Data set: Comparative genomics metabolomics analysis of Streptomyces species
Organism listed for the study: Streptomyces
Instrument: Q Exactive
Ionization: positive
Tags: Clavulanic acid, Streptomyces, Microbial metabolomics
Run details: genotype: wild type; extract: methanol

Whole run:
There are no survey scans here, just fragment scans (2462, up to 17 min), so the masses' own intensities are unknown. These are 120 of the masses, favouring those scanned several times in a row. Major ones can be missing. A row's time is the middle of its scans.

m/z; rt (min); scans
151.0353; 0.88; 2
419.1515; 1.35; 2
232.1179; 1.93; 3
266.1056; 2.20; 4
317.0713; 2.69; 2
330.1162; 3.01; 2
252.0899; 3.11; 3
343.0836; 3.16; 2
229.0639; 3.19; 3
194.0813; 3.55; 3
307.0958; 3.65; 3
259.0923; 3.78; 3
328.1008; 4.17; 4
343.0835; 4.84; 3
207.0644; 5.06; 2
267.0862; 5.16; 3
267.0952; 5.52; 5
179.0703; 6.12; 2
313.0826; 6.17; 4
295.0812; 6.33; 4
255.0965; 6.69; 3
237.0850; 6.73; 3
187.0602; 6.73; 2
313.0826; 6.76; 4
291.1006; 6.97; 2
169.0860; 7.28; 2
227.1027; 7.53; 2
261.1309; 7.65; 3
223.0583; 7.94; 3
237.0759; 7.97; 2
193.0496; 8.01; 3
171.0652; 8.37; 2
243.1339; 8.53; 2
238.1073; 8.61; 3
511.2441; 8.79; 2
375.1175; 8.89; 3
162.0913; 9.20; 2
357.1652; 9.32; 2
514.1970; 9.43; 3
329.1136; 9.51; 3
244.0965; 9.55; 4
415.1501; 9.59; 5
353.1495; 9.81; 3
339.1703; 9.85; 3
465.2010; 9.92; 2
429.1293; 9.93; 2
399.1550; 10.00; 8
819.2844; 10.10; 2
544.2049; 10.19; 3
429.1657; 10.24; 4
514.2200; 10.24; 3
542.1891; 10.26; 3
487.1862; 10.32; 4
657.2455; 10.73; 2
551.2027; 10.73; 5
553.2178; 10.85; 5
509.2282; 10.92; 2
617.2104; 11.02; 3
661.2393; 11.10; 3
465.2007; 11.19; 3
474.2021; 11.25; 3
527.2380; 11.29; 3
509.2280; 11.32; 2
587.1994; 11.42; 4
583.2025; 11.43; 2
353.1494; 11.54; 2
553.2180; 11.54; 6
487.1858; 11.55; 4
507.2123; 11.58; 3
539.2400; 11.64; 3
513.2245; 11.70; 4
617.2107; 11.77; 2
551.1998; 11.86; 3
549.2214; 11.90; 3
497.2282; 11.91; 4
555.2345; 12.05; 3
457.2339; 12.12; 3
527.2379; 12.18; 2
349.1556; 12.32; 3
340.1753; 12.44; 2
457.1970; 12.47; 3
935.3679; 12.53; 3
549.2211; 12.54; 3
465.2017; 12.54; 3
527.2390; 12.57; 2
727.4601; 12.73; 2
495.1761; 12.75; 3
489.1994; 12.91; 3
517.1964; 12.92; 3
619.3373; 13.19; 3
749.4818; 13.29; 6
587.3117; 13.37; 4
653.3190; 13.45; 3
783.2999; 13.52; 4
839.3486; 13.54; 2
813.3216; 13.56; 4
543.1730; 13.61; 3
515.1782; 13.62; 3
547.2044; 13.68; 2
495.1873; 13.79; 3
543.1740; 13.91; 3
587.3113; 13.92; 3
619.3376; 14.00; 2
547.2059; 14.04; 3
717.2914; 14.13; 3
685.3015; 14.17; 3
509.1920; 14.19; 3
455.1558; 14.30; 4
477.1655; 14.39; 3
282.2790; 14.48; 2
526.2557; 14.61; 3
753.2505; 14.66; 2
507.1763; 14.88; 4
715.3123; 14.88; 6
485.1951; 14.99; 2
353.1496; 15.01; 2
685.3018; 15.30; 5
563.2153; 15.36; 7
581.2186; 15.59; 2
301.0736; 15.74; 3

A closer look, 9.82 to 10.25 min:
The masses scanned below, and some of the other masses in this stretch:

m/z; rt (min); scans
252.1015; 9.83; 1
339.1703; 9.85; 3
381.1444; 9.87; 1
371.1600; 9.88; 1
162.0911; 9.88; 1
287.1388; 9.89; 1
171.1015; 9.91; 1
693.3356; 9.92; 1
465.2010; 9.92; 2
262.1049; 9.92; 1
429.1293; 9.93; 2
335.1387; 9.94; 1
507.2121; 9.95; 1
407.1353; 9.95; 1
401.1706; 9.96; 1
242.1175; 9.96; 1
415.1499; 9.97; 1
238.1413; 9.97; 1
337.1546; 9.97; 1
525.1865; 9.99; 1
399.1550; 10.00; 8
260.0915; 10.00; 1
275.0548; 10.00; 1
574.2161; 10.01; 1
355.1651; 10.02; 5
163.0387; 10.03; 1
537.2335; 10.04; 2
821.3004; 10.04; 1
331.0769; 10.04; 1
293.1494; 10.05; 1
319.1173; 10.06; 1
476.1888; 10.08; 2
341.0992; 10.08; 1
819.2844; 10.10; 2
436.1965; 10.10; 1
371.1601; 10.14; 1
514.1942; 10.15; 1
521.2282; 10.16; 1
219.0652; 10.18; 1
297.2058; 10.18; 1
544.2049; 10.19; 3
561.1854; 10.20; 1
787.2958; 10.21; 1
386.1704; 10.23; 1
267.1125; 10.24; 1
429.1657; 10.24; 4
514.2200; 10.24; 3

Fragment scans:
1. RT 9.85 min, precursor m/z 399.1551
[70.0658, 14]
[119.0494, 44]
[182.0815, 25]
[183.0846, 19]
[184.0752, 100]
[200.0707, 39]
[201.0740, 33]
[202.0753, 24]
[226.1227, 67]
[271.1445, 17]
Unknown.

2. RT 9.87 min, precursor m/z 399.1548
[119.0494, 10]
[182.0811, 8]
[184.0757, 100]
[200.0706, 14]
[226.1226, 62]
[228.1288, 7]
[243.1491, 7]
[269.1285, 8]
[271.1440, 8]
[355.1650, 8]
Tentative formulas, best first: C21H23N2O6+ 0.64. If right, neutral C21H22N2O6, [M+H]+. Under C21H23N2O6+: peaks explained: 355.1650 C20H23N2O4+, 271.1440 C16H19N2O2+, 269.1285 C16H17N2O2+, 243.1491 C15H19N2O+, 226.1226 C15H16NO+, 200.0706 C12H10NO2+, 184.0757 C12H10NO+, 182.0811 C9H12NO3+, 119.0494 C8H7O+.

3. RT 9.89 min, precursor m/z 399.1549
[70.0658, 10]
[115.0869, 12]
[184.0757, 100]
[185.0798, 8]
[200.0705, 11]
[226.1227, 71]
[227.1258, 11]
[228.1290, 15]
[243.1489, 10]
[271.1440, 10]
By mass alone: 115.0869 C5H11N2O+.

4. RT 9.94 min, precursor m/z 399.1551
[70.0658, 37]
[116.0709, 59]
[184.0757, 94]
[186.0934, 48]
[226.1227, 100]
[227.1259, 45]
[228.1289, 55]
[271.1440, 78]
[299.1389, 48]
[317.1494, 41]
By mass alone: 116.0709 C5H10NO2+.

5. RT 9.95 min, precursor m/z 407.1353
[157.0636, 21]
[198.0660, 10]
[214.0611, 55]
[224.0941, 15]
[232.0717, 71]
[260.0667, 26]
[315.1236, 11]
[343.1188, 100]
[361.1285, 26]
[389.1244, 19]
Likely formula C21H18N4O5 ([M+H]+, ion C21H19N4O5+).
Annotated peaks: 157.0636 = C9H7N3+•; 198.0660 = C11H8N3O+; 214.0611 = C11H8N3O2+; 224.0941 = C14H12N2O+•; 232.0717 = C11H10N3O3+; 260.0667 = C12H10N3O4+; 343.1188 = C20H15N4O2+ (loss of CH2O2 + H2O); 389.1244 = C21H17N4O4+ (loss of H2O)

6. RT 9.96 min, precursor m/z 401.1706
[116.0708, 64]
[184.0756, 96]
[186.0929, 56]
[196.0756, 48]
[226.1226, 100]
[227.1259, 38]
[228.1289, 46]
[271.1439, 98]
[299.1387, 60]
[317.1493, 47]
By mass alone: 116.0708 C5H10NO2+.

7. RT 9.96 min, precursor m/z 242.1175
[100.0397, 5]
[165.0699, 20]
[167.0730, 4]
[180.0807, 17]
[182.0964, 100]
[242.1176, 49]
Composition C15H16NO2+; not identified further.
Annotated peaks: 100.0397 = C4H6NO2+; 165.0699 = C13H9+ (loss of C2H7NO2); 180.0807 = C13H10N+ (loss of C2H6O2); 182.0964 = C13H12N+ (loss of C2H4O2); 242.1176 = C15H16NO2+ precursor

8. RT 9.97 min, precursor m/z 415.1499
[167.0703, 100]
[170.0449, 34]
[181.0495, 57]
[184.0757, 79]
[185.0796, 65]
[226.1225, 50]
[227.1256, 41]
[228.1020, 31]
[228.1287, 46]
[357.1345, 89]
By mass alone: 170.0449 C7H8NO4+.

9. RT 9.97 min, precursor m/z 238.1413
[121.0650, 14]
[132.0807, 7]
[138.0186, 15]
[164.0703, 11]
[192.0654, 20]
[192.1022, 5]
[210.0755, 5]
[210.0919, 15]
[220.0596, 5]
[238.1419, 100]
Ion formula probably C11H21NNaO3+. Another ion of the same compound would help confirm this.

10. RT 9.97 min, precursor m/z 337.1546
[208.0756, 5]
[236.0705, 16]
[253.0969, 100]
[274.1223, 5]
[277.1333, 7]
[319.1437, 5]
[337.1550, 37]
Likely formula C20H20N2O3 ([M+H]+, ion C20H21N2O3+).
Annotated peaks: 208.0756 = C14H10NO+; 236.0705 = C15H10NO2+; 253.0969 = C15H13N2O2+ (loss of C5H8O); 274.1223 = C19H16NO+ (loss of CH5NO2); 277.1333 = C18H17N2O+ (loss of C2H4O2); 337.1550 = C20H21N2O3+ precursor

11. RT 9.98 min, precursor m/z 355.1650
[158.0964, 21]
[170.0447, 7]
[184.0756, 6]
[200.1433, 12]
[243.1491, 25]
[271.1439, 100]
Ion formula probably C20H23N2O4+.
Annotated peaks: 158.0964 = C11H12N+; 170.0447 = C7H8NO4+; 184.0756 = C12H10NO+; 200.1433 = C14H18N+; 243.1491 = C15H19N2O+; 271.1439 = C16H19N2O2+ (loss of C4H4O2)
Possible structures for C20H22N2O4 [M+H]+ (probability): CC(=O)CC(=O)N1C(=O)C2C3C(=O)N(C)c4cccc(c43)CC2C1(C)C (in silico): 0.08; Asperorydine H, CNc1cccc2c1C(=O)C1C3C(O)=C(C(C)=O)C(=O)N3C(C)(C)C1C2: 0.03; other: 0.89

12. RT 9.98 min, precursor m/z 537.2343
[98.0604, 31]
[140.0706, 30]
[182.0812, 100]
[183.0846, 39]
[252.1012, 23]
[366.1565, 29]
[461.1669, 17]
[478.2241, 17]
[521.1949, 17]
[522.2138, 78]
By mass alone: 140.0706 C7H10NO2+, 98.0604 C5H8NO+.

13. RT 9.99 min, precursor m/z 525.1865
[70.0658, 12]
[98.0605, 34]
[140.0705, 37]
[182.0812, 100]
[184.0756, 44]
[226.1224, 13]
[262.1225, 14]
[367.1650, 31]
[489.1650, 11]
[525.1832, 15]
By mass alone: 140.0705 C7H10NO2+, 98.0605 C5H8NO+.

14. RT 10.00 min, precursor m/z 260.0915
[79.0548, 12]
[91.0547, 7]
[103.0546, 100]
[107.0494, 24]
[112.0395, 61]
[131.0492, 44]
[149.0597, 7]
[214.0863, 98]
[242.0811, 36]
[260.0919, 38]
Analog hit: 3-phenyl-2-pyrrolylpropanoic acid | O=C(O)C(Cc1ccccc1)n1cccc1 | [M+H]+ | delta +43.9898 | +CO2. (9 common, 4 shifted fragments) That gives C14H13NO4 ([M+H]+). The scaffold is a hypothesis.
Annotated peaks: 79.0548 = C6H7+; 91.0547 = C7H7+; 103.0546 = C8H7+; 107.0494 = C7H7O+; 112.0395 = C5H6NO2+; 131.0492 = C9H7O+; 149.0597 = C9H9O2+; 214.0863 = C13H12NO2+ (loss of CH2O2); 260.0919 = C14H14NO4+ precursor

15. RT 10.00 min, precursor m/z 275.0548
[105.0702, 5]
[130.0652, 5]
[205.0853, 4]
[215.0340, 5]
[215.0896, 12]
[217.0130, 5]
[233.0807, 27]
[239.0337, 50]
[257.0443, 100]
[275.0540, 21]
Likely formula C14H10O6 ([M+H]+, ion C14H11O6+).
Annotated peaks: 215.0340 = C12H7O4+ (loss of C2H4O2); 257.0443 = C14H9O5+ (loss of H2O); 275.0540 = C14H11O6+ precursor

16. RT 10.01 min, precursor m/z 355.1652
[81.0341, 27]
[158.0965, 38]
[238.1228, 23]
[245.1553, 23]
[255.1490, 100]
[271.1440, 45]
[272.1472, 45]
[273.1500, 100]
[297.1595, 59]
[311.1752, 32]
Composition C20H23N2O4+; not identified further. Another ion of the same compound would help confirm this.
Annotated peaks: 81.0341 = C5H5O+; 158.0965 = C11H12N+; 238.1228 = C16H16NO+; 255.1490 = C16H19N2O+; 271.1440 = C16H19N2O2+ (loss of C4H4O2); 273.1500 = C17H21O3+ (loss of C3H2N2O); 297.1595 = C18H21N2O2+ (loss of C2H2O2); 311.1752 = C19H23N2O2+ (loss of CO2)

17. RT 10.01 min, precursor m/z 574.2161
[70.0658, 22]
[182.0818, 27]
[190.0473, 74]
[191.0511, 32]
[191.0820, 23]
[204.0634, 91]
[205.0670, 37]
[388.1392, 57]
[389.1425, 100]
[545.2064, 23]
Tentative formulas, best first: C29H33N3NaO8+ 0.17.

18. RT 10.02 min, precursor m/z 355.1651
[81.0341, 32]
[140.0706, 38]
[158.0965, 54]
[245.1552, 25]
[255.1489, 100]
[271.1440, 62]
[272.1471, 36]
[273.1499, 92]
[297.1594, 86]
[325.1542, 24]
Likely formula C20H22N2O4 ([M+H]+, ion C20H23N2O4+). A better scan would help confirm this.
Annotated peaks: 81.0341 = C5H5O+; 140.0706 = C7H10NO2+; 158.0965 = C11H12N+; 255.1489 = C16H19N2O+; 271.1440 = C16H19N2O2+ (loss of C4H4O2); 273.1499 = C17H21O3+ (loss of C3H2N2O)

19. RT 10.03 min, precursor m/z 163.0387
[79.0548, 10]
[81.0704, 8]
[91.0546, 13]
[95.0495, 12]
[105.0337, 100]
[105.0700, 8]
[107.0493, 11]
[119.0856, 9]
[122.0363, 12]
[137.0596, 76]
Composition C9H7O3+; not identified further.
Annotated peaks: 79.0548 = C6H7+ (loss of C3O3); 91.0546 = C7H7+ (loss of C2O3); 105.0337 = C7H5O+ (loss of C2H2O2); 107.0493 = C7H7O+ (loss of C2O2); 122.0363 = C7H6O2+•

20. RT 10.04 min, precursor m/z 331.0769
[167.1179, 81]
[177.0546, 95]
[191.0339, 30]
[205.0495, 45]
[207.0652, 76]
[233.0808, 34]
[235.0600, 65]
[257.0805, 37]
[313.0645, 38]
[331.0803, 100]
Tentative formulas, best first: C12H15N2O9+ 0.76. If right, neutral C12H14N2O9, [M+H]+. Under C12H15N2O9+: peaks explained: 207.0652 C11H11O4+, 205.0495 C11H9O4+, 191.0339 C10H7O4+, 177.0546 C10H9O3+.

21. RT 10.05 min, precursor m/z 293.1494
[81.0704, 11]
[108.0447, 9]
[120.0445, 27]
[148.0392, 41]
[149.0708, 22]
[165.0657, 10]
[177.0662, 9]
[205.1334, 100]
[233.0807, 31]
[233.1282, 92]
Ion formula probably C15H21N2O4+.
Annotated peaks: 81.0704 = C6H9+; 108.0447 = C6H6NO+; 120.0445 = C7H6NO+; 148.0392 = C8H6NO2+; 149.0708 = C8H9N2O+; 165.0657 = C8H9N2O2+; 177.0662 = C9H9N2O2+; 205.1334 = C12H17N2O+ (loss of C3H4O3); 233.0807 = C13H13O4+ (loss of C2H8N2); 233.1282 = C13H17N2O2+ (loss of C2H4O2)

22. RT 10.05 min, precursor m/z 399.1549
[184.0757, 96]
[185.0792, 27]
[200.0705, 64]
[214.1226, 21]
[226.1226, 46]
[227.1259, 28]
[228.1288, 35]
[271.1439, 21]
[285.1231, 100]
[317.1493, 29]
Unassigned.

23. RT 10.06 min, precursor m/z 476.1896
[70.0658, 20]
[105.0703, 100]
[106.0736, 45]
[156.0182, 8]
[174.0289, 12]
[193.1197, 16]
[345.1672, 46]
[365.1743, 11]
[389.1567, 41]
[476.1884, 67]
Likely formula C22H31NO9 ([M+Na]+, ion C22H31NNaO9+). A better scan would help confirm this.
Annotated peaks: 70.0658 = C4H8N+; 105.0703 = C8H9+; 174.0289 = C8H7NaO3+•; 193.1197 = C10H18NaO2+; 345.1672 = C18H26NaO5+; 476.1884 = C22H31NNaO9+ precursor

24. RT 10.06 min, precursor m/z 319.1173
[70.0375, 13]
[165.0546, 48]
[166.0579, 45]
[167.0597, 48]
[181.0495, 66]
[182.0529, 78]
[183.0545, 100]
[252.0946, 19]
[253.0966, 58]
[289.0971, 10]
Composition C17H19O6+; not identified further. Some main peaks are unassigned, so the spectrum may be mixed.

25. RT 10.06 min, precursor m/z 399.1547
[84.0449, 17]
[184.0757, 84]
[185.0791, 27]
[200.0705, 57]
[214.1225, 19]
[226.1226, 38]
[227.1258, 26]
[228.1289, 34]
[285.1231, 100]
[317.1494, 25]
By mass alone: 84.0449 C4H6NO+. Often a marker: 84.0449 (glutamate or glutamine fragment); isomers are possible.

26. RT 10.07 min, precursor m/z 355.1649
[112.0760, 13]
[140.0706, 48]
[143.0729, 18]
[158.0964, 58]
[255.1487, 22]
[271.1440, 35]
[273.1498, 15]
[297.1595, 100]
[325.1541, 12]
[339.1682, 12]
Likely formula C20H22N2O4 ([M+H]+, ion C20H23N2O4+). A better scan would help confirm this.
Annotated peaks: 112.0760 = C6H10NO+; 140.0706 = C7H10NO2+; 143.0729 = C10H9N+•; 158.0964 = C11H12N+; 271.1440 = C16H19N2O2+ (loss of C4H4O2); 273.1498 = C17H21O3+ (loss of C3H2N2O); 297.1595 = C18H21N2O2+ (loss of C2H2O2)

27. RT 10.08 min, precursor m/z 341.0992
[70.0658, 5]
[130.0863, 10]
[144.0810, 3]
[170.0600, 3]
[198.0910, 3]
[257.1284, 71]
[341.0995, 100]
Composition C17H18NaO6+; not identified further. Another ion of the same compound would help confirm this.

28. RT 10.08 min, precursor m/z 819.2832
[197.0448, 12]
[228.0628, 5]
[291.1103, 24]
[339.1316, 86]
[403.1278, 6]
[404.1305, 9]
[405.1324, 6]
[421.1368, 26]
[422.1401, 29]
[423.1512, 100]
Ion formula probably C42H44N4NaO12+. Another ion of the same compound would help confirm this.
Annotated peaks: 403.1278 = C21H20N2NaO5+; 404.1305 = C15H22N3O10+

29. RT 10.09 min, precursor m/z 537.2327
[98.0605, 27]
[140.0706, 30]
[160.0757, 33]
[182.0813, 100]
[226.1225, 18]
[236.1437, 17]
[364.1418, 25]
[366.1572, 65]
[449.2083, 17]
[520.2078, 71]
Mass differences fit NH3 to 520.2078. By mass alone: 160.0757 C10H10NO+, 140.0706 C7H10NO2+, 98.0605 C5H8NO+. Tentative formulas, best first: C26H34N4NaO7+ 0.14.

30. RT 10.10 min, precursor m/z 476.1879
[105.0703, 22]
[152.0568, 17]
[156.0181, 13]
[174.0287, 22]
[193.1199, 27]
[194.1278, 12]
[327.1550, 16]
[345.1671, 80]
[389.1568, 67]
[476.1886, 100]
By mass alone: 105.0703 C8H9+.

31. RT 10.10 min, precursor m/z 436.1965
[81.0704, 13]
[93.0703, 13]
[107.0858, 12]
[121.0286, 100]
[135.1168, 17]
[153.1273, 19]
Composition C22H30NO8+; not identified further.
Annotated peaks: 81.0704 = C6H9+; 93.0703 = C7H9+; 107.0858 = C8H11+; 121.0286 = C7H5O2+; 135.1168 = C10H15+; 153.1273 = C10H17O+

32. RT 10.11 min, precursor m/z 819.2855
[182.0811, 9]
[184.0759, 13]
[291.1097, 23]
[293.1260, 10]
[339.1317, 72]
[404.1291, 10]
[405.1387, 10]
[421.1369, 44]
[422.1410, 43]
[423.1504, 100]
Ion formula probably C42H44N4NaO12+. Another ion of the same compound would help confirm this.
Annotated peaks: 182.0811 = C9H12NO3+; 184.0759 = C12H10NO+; 291.1097 = C13H15N4O4+; 422.1410 = C15H24N3O11+

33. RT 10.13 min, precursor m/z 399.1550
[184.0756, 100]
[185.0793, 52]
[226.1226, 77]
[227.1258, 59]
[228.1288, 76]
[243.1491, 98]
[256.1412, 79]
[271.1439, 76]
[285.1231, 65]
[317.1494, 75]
No confident match or formula.

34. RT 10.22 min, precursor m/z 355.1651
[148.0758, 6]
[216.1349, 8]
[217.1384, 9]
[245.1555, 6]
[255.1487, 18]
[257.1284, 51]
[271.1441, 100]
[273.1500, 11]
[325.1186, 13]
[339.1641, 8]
Likely formula C20H22N2O4 ([M+H]+, ion C20H23N2O4+).
Annotated peaks: 148.0758 = C9H10NO+; 257.1284 = C15H17N2O2+ (loss of C5H6O2); 271.1441 = C16H19N2O2+ (loss of C4H4O2); 325.1186 = C18H17N2O4+ (loss of C2H6)

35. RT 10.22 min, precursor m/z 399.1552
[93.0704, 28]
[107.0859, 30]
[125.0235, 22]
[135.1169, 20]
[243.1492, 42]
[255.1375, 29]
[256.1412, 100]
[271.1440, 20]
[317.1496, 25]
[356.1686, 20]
Ion formula probably C21H23N2O6+. Another ion of the same compound would help confirm this.
Annotated peaks: 93.0704 = C7H9+; 107.0859 = C8H11+; 125.0235 = C6H5O3+; 135.1169 = C10H15+; 243.1492 = C15H19N2O+; 255.1375 = C17H19O2+; 271.1440 = C16H19N2O2+; 317.1496 = C17H21N2O4+ (loss of C4H2O2)

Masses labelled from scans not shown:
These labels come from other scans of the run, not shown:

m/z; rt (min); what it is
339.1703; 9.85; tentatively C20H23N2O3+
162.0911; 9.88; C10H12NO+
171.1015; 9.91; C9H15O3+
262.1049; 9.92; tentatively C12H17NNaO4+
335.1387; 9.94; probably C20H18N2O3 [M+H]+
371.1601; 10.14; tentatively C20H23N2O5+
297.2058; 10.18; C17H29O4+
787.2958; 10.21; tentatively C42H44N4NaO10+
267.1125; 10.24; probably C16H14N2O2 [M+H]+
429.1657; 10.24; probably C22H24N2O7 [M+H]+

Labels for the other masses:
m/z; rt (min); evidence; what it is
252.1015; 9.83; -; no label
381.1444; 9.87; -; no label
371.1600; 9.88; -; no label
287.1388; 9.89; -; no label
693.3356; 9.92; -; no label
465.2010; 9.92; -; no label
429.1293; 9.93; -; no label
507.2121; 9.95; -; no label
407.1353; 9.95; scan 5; probably C21H18N4O5 [M+H]+
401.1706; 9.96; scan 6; no label
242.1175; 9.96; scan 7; C15H16NO2+
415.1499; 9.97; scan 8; no label
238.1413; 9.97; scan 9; tentatively C11H21NNaO3+
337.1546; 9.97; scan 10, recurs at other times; probably C20H20N2O3 [M+H]+ (perhaps background, or a peak's tail)
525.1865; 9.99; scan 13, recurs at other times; no label (perhaps background, or a peak's tail)
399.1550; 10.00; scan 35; tentatively C21H23N2O6+
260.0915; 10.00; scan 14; probably C14H13NO4 [M+H]+
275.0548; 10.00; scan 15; probably C14H10O6 [M+H]+
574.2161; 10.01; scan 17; no label
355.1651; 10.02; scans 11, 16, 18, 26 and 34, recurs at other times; probably C20H22N2O4 [M+H]+ (perhaps background, or a peak's tail)
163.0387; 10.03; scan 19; C9H7O3+
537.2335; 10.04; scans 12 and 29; no label
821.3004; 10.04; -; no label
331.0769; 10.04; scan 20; no label
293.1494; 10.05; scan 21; tentatively C15H21N2O4+
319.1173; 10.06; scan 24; probably C17H19O6+ (the spectrum may be mixed)
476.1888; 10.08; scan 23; probably C22H31NO9 [M+Na]+
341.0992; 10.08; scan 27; probably C17H18NaO6+
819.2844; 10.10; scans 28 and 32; tentatively C42H44N4NaO12+
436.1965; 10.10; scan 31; C22H30NO8+
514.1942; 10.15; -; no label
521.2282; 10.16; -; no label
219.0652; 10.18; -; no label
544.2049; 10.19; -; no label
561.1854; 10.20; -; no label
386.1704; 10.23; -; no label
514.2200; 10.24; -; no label